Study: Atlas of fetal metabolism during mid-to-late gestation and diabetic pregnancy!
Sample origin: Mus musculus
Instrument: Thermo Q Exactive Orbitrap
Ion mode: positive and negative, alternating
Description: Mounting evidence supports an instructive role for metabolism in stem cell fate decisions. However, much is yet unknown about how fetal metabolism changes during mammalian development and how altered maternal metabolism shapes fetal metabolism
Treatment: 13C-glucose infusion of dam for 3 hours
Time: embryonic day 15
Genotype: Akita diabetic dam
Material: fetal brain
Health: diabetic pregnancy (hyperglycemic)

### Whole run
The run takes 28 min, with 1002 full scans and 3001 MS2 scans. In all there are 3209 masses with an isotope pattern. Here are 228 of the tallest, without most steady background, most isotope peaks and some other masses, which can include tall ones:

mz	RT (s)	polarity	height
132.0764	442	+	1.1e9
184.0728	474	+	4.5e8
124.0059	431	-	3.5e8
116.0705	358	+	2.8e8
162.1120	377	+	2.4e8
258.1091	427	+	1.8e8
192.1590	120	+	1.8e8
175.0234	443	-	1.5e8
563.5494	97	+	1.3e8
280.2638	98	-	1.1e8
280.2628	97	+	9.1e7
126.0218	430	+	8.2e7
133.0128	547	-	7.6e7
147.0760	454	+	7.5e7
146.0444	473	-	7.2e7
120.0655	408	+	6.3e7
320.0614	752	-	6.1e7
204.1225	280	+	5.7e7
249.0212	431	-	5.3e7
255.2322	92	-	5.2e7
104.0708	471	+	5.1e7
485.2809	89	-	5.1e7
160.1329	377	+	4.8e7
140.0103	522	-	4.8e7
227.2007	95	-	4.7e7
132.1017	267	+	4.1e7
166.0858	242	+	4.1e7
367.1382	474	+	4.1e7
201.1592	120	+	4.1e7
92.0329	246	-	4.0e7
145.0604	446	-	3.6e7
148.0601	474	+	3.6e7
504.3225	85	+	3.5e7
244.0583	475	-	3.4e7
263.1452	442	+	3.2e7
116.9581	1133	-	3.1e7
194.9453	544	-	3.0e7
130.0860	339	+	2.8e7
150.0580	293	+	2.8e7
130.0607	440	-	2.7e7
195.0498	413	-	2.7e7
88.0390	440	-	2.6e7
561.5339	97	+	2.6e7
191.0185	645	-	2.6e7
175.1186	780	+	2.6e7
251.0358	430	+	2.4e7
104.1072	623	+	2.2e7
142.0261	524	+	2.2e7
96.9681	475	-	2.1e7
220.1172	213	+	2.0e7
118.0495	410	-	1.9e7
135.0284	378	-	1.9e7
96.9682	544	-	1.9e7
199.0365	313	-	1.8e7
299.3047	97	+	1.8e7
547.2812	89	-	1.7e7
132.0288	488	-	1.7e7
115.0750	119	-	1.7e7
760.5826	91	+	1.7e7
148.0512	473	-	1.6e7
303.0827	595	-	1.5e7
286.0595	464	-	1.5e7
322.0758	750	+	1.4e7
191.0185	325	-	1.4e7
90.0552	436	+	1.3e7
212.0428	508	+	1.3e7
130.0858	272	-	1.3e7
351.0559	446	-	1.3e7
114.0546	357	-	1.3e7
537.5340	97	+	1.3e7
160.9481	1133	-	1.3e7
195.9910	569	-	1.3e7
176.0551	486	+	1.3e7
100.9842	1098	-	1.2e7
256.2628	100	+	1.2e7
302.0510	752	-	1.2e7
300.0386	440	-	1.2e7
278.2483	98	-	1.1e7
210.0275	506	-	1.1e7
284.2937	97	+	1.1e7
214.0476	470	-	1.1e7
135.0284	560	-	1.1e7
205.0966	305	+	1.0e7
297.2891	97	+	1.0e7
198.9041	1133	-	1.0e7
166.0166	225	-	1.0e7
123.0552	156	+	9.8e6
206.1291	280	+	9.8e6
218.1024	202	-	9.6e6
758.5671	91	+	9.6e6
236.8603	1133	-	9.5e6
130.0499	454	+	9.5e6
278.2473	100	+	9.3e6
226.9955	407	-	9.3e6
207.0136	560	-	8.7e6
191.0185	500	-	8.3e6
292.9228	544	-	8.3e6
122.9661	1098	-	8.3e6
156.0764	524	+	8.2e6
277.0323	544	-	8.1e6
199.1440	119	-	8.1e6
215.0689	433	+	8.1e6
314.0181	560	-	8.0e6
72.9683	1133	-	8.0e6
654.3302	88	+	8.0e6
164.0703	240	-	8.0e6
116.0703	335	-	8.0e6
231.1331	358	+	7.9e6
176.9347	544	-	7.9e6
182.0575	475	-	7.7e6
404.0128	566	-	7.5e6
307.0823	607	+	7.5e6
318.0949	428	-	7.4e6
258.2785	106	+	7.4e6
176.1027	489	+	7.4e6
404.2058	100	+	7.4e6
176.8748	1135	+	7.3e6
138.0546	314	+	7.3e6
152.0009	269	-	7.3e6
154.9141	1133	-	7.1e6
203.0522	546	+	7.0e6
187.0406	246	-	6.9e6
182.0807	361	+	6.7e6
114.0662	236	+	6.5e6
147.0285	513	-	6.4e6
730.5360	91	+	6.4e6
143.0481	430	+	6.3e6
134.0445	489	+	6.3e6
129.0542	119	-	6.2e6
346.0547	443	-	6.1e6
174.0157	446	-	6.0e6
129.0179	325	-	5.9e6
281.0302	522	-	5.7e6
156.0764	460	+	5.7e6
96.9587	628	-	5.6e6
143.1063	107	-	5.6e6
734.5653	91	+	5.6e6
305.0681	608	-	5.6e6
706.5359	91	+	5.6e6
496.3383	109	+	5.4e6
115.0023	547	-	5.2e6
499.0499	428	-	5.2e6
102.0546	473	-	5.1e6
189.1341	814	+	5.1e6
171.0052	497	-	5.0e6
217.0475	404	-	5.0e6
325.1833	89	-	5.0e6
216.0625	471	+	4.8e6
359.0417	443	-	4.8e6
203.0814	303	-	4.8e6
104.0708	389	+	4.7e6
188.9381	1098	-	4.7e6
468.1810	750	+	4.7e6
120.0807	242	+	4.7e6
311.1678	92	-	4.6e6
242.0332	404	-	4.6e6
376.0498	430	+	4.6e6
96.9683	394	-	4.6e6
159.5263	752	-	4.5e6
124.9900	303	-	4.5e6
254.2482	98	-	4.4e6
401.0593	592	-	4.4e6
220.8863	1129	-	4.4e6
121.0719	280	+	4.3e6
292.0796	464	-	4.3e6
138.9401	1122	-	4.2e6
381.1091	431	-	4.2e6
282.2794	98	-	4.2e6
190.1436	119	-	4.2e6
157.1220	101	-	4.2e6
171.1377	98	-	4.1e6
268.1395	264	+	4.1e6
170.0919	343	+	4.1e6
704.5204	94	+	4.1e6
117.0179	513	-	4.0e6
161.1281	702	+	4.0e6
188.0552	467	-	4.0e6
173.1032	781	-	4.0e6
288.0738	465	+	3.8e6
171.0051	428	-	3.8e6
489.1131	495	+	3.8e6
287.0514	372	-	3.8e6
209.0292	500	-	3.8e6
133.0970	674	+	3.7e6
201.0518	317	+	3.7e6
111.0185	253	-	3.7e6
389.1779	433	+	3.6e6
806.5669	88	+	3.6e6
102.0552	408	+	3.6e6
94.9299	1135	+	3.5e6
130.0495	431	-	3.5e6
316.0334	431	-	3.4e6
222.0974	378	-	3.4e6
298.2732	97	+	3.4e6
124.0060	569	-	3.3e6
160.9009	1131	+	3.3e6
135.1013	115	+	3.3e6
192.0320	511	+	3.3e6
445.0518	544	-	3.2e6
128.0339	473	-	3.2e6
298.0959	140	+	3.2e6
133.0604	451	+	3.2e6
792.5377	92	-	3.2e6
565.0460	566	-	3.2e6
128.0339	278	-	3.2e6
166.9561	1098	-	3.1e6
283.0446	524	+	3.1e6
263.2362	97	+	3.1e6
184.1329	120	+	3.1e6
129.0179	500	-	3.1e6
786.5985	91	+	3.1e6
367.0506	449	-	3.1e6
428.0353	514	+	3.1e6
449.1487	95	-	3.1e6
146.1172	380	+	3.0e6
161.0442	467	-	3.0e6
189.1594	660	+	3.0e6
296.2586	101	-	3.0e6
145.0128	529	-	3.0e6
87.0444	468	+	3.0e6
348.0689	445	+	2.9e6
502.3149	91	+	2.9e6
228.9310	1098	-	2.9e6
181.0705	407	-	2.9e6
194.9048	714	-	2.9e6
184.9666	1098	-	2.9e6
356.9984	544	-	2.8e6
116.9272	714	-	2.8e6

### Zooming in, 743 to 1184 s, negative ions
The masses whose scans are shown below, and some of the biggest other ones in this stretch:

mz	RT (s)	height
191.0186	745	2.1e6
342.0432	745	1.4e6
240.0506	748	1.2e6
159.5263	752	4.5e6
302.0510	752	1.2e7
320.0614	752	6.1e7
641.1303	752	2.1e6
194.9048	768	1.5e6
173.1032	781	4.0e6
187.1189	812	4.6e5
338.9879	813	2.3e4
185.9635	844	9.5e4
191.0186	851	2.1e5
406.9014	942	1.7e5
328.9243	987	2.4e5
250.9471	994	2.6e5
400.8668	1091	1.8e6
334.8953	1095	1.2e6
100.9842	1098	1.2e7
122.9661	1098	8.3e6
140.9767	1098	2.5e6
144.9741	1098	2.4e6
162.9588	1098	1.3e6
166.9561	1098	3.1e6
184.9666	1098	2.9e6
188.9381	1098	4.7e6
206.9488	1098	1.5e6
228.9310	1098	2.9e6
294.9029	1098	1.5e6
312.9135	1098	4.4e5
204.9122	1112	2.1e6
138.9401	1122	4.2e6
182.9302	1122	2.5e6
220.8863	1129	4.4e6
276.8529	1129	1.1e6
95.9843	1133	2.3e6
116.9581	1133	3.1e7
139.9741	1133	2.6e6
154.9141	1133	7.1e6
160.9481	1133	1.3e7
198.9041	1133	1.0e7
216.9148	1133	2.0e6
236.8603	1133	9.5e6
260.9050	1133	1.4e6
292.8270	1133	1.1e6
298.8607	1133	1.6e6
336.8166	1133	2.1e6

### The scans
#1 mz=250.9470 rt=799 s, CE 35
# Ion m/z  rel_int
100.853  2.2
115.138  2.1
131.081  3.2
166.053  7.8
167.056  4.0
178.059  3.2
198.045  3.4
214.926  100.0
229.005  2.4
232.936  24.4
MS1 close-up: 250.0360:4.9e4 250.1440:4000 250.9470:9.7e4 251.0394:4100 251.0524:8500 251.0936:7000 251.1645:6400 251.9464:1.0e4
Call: Reads as inorganic or metal-containing ion.

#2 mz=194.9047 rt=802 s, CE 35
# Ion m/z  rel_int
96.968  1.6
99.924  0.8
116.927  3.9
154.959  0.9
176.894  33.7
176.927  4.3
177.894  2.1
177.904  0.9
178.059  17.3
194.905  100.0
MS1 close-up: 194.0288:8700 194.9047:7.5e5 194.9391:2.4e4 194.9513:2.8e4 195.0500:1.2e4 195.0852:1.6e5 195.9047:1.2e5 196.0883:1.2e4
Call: Reads as inorganic or metal-containing ion.

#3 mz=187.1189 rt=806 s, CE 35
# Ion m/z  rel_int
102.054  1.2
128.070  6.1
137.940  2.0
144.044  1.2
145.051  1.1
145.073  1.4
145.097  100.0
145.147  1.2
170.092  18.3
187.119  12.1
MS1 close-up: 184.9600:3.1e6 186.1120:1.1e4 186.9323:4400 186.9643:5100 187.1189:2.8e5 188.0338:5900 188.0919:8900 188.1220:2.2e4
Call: [M-H]- of C7H16N4O2; best candidate, uncertain: Homoarginine, N=C(N)NCCCCC(N)C(=O)O.

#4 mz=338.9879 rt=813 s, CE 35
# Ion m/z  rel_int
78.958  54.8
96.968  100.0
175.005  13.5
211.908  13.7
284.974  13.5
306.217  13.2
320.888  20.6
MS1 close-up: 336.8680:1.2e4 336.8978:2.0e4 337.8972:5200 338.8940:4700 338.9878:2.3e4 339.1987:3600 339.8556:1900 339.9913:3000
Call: C6H13O12P2-; most likely C6H14O12P2 as [M-H]-. No structure assigned.

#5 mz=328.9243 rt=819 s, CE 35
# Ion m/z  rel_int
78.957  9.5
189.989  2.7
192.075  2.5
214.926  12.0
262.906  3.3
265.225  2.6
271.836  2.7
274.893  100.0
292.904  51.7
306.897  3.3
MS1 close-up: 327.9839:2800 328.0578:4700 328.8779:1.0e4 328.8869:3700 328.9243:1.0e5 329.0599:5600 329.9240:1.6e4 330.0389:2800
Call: Reads as inorganic or metal-containing ion.

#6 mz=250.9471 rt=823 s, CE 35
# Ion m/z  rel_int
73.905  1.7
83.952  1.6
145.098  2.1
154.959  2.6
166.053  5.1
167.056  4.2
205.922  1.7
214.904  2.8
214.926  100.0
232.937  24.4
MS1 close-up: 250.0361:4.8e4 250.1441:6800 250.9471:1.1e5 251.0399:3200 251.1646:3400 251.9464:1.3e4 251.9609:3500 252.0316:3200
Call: Reads as inorganic or metal-containing ion.

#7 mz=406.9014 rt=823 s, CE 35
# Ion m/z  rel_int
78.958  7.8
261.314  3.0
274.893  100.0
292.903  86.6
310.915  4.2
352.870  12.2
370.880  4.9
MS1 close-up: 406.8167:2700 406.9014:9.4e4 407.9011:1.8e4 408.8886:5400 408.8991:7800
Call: Reads as inorganic or metal-containing ion.

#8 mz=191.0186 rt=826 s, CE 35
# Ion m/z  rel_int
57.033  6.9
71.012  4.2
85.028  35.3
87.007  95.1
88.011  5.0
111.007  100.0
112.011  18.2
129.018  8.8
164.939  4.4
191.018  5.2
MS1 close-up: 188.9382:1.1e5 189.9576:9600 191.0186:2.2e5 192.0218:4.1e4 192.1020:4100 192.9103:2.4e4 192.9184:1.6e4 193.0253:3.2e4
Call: The ion is C6H7O7-. A better scan would help confirm this.

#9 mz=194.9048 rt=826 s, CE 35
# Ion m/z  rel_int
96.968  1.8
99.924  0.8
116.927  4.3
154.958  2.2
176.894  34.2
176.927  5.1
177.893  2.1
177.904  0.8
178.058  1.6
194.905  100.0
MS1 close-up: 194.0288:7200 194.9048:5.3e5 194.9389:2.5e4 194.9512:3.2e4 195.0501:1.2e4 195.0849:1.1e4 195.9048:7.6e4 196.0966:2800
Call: Reads as inorganic or metal-containing ion.

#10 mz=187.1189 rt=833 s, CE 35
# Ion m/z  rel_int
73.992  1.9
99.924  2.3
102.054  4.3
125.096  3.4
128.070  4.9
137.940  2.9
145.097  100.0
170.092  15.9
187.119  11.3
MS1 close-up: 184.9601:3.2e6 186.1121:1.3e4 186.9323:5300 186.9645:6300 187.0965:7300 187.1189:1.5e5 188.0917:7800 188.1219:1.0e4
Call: [M-H]- of C7H16N4O2; best candidate, uncertain: Homoarginine, N=C(N)NCCCCC(N)C(=O)O.

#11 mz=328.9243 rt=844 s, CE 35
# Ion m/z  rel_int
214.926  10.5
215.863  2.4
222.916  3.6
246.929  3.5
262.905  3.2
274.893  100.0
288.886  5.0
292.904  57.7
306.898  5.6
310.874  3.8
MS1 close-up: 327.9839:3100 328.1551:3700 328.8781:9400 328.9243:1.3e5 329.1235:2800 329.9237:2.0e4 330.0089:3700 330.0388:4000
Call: Reads as inorganic or metal-containing ion.

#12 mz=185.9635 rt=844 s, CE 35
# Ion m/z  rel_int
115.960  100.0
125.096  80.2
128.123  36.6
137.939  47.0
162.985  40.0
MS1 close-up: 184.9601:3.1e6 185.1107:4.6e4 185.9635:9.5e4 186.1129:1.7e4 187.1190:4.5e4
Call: Reads as inorganic or metal-containing ion.

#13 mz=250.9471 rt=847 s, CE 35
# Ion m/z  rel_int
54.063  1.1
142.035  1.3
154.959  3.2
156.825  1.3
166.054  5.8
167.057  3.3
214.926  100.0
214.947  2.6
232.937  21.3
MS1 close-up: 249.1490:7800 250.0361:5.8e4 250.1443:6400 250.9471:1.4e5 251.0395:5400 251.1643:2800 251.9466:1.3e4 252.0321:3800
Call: Reads as inorganic or metal-containing ion.

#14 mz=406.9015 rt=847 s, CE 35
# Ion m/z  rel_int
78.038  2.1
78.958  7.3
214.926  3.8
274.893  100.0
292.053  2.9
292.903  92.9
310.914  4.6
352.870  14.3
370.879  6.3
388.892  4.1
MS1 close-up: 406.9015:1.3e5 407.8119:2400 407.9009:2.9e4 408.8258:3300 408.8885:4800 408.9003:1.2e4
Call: Reads as inorganic or metal-containing ion.

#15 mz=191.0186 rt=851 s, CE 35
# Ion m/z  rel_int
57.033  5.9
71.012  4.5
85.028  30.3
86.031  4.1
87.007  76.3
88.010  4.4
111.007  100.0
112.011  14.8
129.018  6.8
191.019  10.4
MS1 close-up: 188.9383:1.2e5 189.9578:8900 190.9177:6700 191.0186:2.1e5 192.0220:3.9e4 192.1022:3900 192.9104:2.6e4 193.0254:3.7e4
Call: The ion is C6H7O7-. A better scan would help confirm this.

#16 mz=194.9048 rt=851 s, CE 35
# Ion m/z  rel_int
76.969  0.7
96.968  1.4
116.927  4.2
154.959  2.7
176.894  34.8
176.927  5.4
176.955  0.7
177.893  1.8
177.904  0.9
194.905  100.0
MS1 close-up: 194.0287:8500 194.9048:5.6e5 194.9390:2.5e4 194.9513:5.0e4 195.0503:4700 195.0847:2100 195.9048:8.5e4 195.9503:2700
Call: Reads as inorganic or metal-containing ion.

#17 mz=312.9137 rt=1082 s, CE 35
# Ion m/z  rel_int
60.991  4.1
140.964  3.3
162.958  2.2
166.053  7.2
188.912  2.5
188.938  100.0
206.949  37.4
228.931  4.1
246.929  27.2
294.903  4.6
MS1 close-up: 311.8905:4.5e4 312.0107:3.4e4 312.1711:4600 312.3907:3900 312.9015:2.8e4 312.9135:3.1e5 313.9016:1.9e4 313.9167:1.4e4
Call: Reads as inorganic or metal-containing ion.

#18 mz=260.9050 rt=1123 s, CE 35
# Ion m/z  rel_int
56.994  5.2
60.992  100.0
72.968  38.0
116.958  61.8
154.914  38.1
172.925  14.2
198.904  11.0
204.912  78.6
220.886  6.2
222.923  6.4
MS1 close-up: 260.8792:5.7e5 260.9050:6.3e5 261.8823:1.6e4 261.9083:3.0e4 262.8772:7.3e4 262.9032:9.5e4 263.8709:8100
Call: Reads as inorganic or metal-containing ion.

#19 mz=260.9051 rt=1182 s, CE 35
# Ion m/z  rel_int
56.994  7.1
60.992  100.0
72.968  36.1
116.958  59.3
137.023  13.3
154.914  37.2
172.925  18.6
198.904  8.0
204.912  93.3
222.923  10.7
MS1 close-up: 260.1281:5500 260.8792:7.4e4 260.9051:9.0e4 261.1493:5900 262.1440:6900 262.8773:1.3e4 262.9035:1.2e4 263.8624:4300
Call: Reads as inorganic or metal-containing ion.

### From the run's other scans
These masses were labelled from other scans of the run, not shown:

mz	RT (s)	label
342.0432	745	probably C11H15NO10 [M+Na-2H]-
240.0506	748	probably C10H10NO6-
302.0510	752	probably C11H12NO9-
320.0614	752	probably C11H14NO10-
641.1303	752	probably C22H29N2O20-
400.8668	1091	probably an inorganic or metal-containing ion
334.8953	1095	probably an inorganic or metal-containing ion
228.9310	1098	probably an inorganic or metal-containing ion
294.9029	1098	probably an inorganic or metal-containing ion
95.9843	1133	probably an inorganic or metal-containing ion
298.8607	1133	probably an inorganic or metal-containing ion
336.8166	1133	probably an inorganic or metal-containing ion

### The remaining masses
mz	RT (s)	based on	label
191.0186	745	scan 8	probably C6H7O7-
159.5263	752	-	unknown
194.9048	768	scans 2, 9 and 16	probably an inorganic or metal-containing ion
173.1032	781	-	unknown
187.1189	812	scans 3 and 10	tentatively Homoarginine, C7H16N4O2 [M-H]-
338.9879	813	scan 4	probably C6H14O12P2 [M-H]-
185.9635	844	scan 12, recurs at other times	probably an inorganic or metal-containing ion (perhaps background, or a peak's tail)
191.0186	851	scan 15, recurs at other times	probably C6H7O7- (perhaps background, or a peak's tail)
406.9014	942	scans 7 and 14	probably an inorganic or metal-containing ion
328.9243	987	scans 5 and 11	probably an inorganic or metal-containing ion
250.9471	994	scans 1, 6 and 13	probably an inorganic or metal-containing ion
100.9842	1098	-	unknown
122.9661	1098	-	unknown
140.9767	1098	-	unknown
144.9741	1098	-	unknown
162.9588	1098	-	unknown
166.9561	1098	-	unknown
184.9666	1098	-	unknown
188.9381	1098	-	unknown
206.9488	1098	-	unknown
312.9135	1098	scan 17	probably an inorganic or metal-containing ion
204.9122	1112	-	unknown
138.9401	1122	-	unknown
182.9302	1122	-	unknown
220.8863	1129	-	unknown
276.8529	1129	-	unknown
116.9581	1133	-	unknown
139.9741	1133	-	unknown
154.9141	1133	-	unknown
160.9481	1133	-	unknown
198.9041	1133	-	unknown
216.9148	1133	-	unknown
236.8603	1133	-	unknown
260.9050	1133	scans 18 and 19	probably an inorganic or metal-containing ion
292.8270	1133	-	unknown